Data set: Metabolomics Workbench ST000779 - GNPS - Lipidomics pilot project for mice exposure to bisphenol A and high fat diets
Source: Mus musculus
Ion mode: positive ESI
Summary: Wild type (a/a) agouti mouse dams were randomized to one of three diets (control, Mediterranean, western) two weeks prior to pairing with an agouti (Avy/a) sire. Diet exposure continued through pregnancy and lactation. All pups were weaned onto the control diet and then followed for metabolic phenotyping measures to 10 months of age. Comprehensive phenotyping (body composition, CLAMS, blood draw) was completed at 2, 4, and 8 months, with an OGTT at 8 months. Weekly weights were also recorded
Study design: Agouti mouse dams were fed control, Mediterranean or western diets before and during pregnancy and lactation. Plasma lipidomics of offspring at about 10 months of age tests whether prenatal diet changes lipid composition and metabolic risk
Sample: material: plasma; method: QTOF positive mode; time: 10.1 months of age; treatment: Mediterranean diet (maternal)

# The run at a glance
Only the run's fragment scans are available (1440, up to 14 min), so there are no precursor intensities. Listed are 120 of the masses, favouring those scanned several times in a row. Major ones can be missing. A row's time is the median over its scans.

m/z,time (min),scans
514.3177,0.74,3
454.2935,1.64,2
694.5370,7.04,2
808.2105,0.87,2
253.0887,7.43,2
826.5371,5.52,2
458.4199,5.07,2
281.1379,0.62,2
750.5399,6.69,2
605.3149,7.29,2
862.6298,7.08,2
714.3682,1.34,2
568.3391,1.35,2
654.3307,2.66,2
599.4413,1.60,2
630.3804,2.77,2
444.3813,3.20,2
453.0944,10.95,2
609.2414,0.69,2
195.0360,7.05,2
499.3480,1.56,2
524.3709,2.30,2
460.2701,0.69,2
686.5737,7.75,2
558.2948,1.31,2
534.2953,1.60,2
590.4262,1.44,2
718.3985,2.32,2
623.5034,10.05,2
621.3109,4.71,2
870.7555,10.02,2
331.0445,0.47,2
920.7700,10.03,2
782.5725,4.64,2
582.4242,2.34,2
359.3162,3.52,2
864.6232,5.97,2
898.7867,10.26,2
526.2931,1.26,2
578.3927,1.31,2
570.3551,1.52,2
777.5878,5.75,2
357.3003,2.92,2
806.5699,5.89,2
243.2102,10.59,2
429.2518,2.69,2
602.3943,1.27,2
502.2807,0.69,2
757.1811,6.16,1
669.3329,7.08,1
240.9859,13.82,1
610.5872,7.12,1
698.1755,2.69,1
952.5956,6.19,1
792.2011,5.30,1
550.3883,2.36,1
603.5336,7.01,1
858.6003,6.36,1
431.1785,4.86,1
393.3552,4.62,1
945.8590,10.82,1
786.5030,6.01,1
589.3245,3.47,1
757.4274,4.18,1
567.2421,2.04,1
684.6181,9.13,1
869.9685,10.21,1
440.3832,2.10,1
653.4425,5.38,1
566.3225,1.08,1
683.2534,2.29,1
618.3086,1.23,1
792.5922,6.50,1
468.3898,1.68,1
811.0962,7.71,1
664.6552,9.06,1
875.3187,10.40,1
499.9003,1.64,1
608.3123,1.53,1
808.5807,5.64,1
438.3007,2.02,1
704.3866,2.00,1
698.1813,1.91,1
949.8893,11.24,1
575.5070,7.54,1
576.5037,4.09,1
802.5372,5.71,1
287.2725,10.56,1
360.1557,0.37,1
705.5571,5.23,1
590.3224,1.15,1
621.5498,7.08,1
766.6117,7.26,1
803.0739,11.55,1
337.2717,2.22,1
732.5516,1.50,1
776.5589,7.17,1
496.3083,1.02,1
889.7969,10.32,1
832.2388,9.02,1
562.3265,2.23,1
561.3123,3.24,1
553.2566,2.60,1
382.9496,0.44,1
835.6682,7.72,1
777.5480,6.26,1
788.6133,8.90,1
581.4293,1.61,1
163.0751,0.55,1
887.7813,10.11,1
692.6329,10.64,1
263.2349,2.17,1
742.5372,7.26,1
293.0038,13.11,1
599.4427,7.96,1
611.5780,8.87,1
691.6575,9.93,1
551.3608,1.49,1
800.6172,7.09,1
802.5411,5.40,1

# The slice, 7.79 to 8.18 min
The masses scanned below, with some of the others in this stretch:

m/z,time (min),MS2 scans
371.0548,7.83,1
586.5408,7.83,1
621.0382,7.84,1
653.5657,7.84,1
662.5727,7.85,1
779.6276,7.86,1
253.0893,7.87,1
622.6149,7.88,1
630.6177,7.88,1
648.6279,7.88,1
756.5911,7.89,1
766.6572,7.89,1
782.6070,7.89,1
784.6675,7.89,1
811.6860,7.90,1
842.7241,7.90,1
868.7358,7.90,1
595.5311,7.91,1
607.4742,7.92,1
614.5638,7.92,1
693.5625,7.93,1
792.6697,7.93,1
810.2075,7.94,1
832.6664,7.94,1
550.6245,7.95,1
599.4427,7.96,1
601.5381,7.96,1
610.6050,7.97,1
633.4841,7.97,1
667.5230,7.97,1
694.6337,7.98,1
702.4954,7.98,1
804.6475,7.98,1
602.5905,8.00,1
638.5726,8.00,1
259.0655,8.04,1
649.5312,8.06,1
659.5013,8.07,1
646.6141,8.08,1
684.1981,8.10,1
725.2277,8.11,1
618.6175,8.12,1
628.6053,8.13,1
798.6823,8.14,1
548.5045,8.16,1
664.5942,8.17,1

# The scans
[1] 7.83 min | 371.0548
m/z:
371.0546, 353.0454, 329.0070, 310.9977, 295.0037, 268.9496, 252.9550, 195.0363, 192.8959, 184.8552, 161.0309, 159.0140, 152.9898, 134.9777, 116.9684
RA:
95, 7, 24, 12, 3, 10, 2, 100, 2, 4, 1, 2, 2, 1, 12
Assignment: Reads as metal adduct ion. Estimated probability 0.78.

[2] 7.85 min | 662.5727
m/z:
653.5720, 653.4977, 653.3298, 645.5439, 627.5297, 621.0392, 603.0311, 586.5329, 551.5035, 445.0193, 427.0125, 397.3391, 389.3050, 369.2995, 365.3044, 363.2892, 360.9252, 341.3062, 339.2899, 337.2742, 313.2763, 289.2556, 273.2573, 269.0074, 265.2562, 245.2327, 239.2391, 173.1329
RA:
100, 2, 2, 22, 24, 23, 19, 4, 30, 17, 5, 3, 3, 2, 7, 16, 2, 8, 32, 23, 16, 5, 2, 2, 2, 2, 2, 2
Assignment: Tentative composition C41H76NO5+.

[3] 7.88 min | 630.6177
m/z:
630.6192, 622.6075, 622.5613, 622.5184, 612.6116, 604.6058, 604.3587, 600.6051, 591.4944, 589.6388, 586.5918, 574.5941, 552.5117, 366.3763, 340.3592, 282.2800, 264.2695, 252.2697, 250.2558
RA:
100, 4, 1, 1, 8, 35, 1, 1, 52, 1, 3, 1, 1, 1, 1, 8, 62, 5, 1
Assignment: Tentative composition C42H80NO2+. Estimated probability 0.76. Class: Sphingolipids.
Peaks: 252.2697 = C17H34N+; 264.2695 = C18H34N+; 282.2800 = C18H36NO+; 586.5918 = C40H76NO+; 604.6058 = C40H78NO2+; 612.6116 = C42H78NO+; 630.6192 = C42H80NO2+ precursor

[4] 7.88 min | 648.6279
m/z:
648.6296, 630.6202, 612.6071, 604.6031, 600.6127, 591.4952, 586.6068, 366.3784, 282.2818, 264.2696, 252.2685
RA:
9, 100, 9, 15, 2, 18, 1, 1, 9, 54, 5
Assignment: The fragments point to ceramide: Cer 18:1;O2/24:1, C42H81NO3, [M+H]+. Double-bond positions are not determined.
Peaks: 252.2685 = C17H34N+; 264.2696 = C18H34N+; 604.6031 = C40H78NO2+; 612.6071 = C42H78NO+; 630.6202 = C42H80NO2+; 648.6296 = C42H82NO3+ precursor

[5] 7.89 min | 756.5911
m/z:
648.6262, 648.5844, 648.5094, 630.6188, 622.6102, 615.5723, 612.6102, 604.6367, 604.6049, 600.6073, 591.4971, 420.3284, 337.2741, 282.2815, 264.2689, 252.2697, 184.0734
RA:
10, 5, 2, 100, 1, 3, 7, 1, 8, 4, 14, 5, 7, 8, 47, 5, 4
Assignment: The ion is C43H83NO7P+. Estimated probability 0.90. Class: Glycerophospholipids. This scan alone may not settle the call.
Peaks: 184.0734 = C5H15NO4P+; 252.2697 = C17H34N+; 264.2689 = C18H34N+; 282.2815 = C18H36NO+; 337.2741 = C21H37O3+; 600.6073 = C41H78NO+; 604.6049 = C40H78NO2+; 612.6102 = C42H78NO+; 630.6188 = C42H80NO2+

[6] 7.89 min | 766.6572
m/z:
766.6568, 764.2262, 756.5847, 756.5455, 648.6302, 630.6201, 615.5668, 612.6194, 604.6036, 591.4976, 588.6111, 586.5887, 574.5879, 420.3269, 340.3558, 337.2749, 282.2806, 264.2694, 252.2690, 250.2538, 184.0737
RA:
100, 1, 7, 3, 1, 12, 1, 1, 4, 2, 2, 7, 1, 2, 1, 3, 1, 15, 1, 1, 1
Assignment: A weak lead: HexCer 40:1;O2, C46H89NO8, [M+H-H2O]+. Estimated probability 0.69.
Peaks: 250.2538 = C17H32N+; 252.2690 = C17H34N+; 264.2694 = C18H34N+; 282.2806 = C18H36NO+; 337.2749 = C21H37O3+; 340.3558 = C22H46NO+; 420.3269 = C29H42NO+; 588.6111 = C40H78NO+; 591.4976 = C37H67O5+; 604.6036 = C40H78NO2+; 630.6201 = C42H80NO2+; 648.6302 = C42H82NO3+; 766.6568 = C46H88NO7+ precursor

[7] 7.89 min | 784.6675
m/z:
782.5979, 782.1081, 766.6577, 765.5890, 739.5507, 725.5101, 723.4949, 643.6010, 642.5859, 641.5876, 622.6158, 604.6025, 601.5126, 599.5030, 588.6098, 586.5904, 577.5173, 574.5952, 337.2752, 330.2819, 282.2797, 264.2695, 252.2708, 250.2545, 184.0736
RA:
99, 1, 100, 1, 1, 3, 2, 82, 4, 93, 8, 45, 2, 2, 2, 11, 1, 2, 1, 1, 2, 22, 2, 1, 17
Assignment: Probably HexCer 40:1;O2, C46H89NO8, as [M+H]+. Estimated probability 0.90.
Peaks: 264.2695 = C18H34N+; 586.5904 = C40H76NO+; 604.6025 = C40H78NO2+; 622.6158 = C40H80NO3+; 641.5876 = C43H77O3+; 643.6010 = C43H79O3+; 766.6577 = C46H88NO7+

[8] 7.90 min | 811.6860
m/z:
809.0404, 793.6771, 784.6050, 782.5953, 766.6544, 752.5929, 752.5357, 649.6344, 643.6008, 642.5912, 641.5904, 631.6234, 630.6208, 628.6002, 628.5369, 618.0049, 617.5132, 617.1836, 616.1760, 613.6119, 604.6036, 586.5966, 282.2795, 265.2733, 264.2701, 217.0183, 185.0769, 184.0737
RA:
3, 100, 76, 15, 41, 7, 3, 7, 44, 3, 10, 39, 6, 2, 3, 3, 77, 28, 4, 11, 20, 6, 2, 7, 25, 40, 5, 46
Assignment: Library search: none. No confident formula. Precursor loses H2O to 793.6771, C6H12O6 to 631.6234.

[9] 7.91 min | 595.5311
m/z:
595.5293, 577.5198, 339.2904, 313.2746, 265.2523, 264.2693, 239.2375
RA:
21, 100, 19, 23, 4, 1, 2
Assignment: The ion is C37H71O5+. Estimated probability 1.00. Class: Glycerolipids.
Peaks: 265.2523 = C18H33O+; 313.2746 = C19H37O3+; 339.2904 = C21H39O3+; 577.5198 = C37H69O4+; 595.5293 = C37H71O5+ precursor

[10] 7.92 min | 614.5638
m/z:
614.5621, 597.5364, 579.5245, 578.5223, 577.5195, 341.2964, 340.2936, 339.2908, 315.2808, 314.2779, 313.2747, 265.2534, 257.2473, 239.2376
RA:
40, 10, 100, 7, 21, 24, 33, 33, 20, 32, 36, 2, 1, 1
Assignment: Tentative composition C37H74NO5+. The selected precursor is its M+2 isotope peak. Estimated probability 0.72.

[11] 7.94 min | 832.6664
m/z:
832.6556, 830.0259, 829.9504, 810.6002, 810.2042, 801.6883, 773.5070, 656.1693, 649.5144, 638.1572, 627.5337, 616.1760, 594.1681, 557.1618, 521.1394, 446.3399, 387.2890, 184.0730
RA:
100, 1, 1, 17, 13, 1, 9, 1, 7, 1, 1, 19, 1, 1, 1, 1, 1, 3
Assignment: Tentative composition C48H91NNaO8+. This ion alone may not settle the call.

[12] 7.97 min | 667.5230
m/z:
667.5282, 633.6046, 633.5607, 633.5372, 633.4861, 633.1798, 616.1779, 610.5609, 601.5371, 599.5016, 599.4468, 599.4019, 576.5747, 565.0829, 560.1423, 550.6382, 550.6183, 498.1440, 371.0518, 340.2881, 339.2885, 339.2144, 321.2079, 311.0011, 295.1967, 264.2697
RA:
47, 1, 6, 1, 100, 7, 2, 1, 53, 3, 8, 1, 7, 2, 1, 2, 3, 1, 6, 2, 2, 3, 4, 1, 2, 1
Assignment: Tentative composition C41H72NaO5+.

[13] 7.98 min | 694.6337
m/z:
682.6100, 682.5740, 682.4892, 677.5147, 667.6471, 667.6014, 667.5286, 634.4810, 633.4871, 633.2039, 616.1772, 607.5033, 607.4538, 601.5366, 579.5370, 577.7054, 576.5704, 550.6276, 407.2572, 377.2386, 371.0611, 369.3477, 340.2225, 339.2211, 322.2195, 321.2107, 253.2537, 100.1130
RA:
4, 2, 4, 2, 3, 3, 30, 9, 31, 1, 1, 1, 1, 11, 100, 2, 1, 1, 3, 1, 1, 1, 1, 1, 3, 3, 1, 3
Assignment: Tentative composition C43H84NO5+. This ion alone may not settle the call. Estimated probability 0.52.
Peaks: 579.5370 = C37H71O4+

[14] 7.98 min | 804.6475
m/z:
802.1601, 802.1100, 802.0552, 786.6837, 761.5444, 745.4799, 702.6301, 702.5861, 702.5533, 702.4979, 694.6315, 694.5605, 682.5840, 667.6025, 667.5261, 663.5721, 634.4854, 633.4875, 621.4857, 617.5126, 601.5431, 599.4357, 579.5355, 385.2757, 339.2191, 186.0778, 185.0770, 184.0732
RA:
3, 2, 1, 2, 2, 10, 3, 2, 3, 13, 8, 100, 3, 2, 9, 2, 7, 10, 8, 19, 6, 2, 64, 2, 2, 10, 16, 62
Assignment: [M+H]+ of PC 37:0, C45H90NO8P (rule-based lipid annotation).
Peaks: 184.0732 = C5H15NO4P+; 579.5355 = C37H71O4+; 621.4857 = C34H70O7P+; 633.4875 = C35H70O7P+; 634.4854 = C34H69NO7P+; 667.5261 = C36H76O8P+

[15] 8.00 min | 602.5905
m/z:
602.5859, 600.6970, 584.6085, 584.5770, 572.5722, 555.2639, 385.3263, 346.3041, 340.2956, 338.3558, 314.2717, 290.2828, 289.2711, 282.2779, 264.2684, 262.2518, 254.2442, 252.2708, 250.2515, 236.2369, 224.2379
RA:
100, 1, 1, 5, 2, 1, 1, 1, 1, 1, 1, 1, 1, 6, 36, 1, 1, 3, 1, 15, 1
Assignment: ceramide; Cer 40:2;O2; C40H77NO3; [M+H-H2O]+.
Peaks: 236.2369 = C16H30N+; 252.2708 = C17H34N+; 264.2684 = C18H34N+; 282.2779 = C18H36NO+; 584.5770 = C40H74NO+; 602.5859 = C40H76NO2+ precursor

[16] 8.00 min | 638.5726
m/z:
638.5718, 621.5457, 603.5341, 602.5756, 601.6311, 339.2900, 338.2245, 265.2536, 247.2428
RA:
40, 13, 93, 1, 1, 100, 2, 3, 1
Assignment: The fragments point to diacylglycerol: DG 18:1_18:1, C39H72O5, [M+NH4]+.
Peaks: 339.2900 = C21H39O3+; 603.5341 = C39H71O4+; 621.5457 = C39H73O5+; 638.5718 = C39H76NO5+ precursor

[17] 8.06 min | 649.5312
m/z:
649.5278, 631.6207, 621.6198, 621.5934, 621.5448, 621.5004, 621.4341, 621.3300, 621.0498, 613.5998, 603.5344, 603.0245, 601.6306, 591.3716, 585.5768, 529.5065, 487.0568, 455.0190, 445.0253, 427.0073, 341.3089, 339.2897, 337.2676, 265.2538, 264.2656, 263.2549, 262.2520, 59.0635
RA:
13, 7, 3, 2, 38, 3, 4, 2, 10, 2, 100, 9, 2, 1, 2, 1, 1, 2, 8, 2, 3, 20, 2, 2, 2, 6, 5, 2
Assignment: Tentative composition C40H74O4P+.

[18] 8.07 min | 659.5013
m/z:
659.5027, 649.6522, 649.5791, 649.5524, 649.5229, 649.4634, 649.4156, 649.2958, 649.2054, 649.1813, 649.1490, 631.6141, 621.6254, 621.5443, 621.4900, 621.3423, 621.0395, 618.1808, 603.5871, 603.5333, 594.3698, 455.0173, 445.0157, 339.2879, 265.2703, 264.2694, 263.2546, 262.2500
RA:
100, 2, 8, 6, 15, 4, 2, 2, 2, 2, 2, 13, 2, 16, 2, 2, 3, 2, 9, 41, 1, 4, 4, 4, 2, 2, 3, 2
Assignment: Elutes with scan 16, and the two masses fit one molecule, C39H72O5, as [M+NH4]+ there and [M+K]+ here. That would make the ion C39H72KO5+.

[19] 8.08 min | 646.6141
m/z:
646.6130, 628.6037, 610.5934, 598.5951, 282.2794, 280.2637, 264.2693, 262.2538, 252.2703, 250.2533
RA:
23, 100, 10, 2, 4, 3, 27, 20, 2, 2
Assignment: The ion is C42H80NO3+. Estimated probability 0.99. Class: Sphingolipids.
Peaks: 262.2538 = C18H32N+; 264.2693 = C18H34N+; 610.5934 = C42H76NO+; 628.6037 = C42H78NO2+; 646.6130 = C42H80NO3+ precursor

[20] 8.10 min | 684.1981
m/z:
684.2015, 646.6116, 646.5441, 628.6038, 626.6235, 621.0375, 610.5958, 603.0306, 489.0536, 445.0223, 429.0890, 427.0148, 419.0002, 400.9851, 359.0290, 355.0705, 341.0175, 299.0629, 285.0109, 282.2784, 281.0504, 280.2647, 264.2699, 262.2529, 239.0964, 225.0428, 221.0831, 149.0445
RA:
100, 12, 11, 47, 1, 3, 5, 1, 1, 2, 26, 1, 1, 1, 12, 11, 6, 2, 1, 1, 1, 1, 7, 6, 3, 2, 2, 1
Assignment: Reads as siloxane background ion. This scan alone may not settle the call. Estimated probability 0.92.

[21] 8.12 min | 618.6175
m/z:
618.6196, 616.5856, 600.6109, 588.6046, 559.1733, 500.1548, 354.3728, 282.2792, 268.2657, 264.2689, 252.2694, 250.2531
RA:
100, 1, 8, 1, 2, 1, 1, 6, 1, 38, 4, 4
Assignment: The ion is C41H80NO2+. Estimated probability 1.00. Class: Sphingolipids.
Peaks: 250.2531 = C17H32N+; 252.2694 = C17H34N+; 264.2689 = C18H34N+; 282.2792 = C18H36NO+; 600.6109 = C41H78NO+; 618.6196 = C41H80NO2+ precursor

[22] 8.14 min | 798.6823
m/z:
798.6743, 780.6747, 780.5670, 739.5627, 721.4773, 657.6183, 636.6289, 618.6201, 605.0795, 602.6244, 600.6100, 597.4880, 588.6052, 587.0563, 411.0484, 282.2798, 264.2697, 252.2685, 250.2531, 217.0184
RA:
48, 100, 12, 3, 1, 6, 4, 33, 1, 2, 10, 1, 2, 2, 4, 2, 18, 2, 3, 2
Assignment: Likely formula C47H91NO8 ([M+H]+, ion C47H92NO8+). Estimated probability 0.99. Class: Sphingolipids.
Peaks: 264.2697 = C18H34N+; 600.6100 = C41H78NO+; 618.6201 = C41H80NO2+; 636.6289 = C41H82NO3+; 657.6183 = C44H81O3+; 780.6747 = C47H90NO7+; 798.6743 = C47H92NO8+ precursor

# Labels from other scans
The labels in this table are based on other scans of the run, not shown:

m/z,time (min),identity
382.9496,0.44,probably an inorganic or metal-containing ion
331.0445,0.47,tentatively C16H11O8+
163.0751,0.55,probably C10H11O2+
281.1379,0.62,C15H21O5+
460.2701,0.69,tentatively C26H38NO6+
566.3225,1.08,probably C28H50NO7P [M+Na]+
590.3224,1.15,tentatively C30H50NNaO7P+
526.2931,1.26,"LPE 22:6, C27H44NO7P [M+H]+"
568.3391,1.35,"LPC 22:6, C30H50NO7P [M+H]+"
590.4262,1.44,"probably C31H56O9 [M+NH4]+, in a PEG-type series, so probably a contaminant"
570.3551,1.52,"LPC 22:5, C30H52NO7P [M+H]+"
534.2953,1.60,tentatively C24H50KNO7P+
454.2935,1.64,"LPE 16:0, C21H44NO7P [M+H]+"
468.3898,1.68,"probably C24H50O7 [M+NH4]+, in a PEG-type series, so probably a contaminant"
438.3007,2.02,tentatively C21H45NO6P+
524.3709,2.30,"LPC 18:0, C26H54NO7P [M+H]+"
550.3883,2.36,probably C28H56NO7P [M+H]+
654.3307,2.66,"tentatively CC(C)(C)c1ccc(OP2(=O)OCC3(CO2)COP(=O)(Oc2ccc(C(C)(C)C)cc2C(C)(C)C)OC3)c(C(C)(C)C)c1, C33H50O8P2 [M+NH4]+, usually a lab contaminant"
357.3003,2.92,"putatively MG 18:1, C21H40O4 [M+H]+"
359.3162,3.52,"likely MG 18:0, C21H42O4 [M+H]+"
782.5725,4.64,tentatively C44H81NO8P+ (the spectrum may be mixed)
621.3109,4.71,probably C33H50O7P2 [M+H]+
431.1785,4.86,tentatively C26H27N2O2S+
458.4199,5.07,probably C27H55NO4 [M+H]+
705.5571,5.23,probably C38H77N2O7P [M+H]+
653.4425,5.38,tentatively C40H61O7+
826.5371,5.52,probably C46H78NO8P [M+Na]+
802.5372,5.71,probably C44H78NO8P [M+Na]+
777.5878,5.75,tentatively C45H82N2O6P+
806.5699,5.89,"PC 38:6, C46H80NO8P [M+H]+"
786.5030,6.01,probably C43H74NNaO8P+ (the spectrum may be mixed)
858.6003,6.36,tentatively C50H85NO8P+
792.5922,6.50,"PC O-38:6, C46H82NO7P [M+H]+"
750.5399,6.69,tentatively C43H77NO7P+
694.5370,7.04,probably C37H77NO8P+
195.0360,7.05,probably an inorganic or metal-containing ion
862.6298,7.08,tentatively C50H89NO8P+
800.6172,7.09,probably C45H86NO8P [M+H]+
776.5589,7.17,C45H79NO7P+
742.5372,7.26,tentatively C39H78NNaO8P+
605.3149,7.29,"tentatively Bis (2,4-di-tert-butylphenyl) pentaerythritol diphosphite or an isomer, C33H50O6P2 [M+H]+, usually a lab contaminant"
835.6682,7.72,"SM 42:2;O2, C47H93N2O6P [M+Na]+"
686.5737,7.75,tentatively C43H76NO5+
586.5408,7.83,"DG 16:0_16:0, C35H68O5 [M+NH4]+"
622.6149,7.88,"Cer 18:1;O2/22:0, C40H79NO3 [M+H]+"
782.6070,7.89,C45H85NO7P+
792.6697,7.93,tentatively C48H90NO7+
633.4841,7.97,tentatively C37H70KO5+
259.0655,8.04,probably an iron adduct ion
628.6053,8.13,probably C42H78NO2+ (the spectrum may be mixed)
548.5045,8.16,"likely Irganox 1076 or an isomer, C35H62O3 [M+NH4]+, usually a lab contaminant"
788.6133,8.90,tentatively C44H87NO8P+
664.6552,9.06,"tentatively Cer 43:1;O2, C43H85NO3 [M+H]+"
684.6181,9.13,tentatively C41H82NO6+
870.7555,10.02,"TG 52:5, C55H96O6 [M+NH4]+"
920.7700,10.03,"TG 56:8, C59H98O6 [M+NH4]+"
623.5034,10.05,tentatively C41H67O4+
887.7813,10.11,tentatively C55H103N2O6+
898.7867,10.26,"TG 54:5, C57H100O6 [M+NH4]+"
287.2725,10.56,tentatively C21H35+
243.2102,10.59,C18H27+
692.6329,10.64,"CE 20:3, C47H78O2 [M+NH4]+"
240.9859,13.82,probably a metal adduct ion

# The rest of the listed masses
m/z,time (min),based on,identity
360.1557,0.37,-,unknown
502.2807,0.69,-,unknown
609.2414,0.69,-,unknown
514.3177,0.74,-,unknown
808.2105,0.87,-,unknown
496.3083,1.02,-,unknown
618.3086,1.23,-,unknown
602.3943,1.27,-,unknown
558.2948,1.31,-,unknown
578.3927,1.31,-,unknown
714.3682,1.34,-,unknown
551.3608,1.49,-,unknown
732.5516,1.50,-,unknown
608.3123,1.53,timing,probably [M+K]+ of the molecule that gives 570.3551 (LPC 22:5)
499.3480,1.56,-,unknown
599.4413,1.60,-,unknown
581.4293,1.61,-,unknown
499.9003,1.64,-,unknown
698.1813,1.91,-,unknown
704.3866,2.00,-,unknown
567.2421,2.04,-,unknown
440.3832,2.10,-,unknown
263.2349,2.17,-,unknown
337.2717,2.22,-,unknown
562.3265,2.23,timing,probably [M+K]+ of the molecule that gives 524.3709 (LPC 18:0)
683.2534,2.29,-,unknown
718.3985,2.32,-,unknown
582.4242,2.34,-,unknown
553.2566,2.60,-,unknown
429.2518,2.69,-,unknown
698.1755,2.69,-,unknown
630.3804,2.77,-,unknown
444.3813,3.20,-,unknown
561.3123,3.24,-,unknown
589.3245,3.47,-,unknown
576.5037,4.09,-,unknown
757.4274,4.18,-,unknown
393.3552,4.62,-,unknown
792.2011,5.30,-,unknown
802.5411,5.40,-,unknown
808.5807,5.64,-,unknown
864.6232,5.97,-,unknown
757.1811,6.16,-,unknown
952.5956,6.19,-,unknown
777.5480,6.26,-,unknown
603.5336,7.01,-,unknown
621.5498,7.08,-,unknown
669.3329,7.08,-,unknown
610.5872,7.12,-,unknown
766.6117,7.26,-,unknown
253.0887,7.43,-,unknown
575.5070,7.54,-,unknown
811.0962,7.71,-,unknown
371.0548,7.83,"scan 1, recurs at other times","probably a metal adduct ion (perhaps background, or a peak's tail)"
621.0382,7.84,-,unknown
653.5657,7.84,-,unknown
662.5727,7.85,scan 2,tentatively C41H76NO5+
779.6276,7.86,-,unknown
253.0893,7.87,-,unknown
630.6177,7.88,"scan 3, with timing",probably [M+H-H2O]+ of the molecule that gives 648.6279 (Cer 18:1;O2/24:1)
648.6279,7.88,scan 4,"Cer 18:1;O2/24:1, C42H81NO3 [M+H]+"
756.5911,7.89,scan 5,probably C43H83NO7P+
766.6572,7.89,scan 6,"tentatively HexCer 40:1;O2, C46H89NO8 [M+H-H2O]+"
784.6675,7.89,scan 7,"likely HexCer 40:1;O2, C46H89NO8 [M+H]+"
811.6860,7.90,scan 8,unknown
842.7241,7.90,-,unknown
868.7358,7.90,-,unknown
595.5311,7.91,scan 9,C37H71O5+
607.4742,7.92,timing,probably [M+K]+ of the molecule that gives 586.5408 (DG 16:0_16:0)
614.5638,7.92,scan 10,perhaps an isotope peak of C37H74NO5+
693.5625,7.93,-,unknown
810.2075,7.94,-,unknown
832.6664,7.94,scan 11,tentatively C48H91NNaO8+
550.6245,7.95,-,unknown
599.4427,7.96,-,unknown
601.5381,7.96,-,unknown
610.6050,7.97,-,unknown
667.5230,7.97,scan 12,tentatively C41H72NaO5+
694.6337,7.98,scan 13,tentatively C43H84NO5+
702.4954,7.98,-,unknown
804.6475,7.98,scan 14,"PC 37:0, C45H90NO8P [M+H]+"
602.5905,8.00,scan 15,"Cer 40:2;O2, C40H77NO3 [M+H-H2O]+"
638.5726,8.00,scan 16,"DG 18:1_18:1, C39H72O5 [M+NH4]+"
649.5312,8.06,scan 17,tentatively C40H74O4P+
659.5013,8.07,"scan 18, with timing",probably [M+K]+ of the molecule that gives 638.5726 (DG 18:1_18:1)
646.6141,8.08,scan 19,C42H80NO3+
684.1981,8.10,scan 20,probably a siloxane background ion
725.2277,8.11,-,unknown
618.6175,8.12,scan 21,C41H80NO2+
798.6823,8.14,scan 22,probably C47H91NO8 [M+H]+
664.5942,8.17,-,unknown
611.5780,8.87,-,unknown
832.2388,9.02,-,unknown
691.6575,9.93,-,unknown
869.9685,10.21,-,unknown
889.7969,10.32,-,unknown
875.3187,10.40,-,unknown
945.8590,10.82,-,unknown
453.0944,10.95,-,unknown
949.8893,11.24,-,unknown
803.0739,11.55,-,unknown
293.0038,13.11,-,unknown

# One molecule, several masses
- At 1.52 min, 2 masses probably come from one molecule, LPC 22:5 (C30H52NO7P): 570.3551 [M+H]+ and 608.3123 [M+K]+.
- At 2.30 min, 2 masses probably come from one molecule, LPC 18:0 (C26H54NO7P): 524.3709 [M+H]+ and 562.3265 [M+K]+.
- At 7.83 min, 2 masses probably come from one molecule, DG 16:0_16:0 (C35H68O5): 586.5408 [M+NH4]+ and 607.4742 [M+K]+.
- At 7.88 min, 2 masses probably come from one molecule, Cer 18:1;O2/24:1 (C42H81NO3): 648.6279 [M+H]+ and 630.6177 [M+H-H2O]+.
- At 8.00 min, 2 masses probably come from one molecule, DG 18:1_18:1 (C39H72O5): 638.5726 [M+NH4]+ and 659.5013 [M+K]+.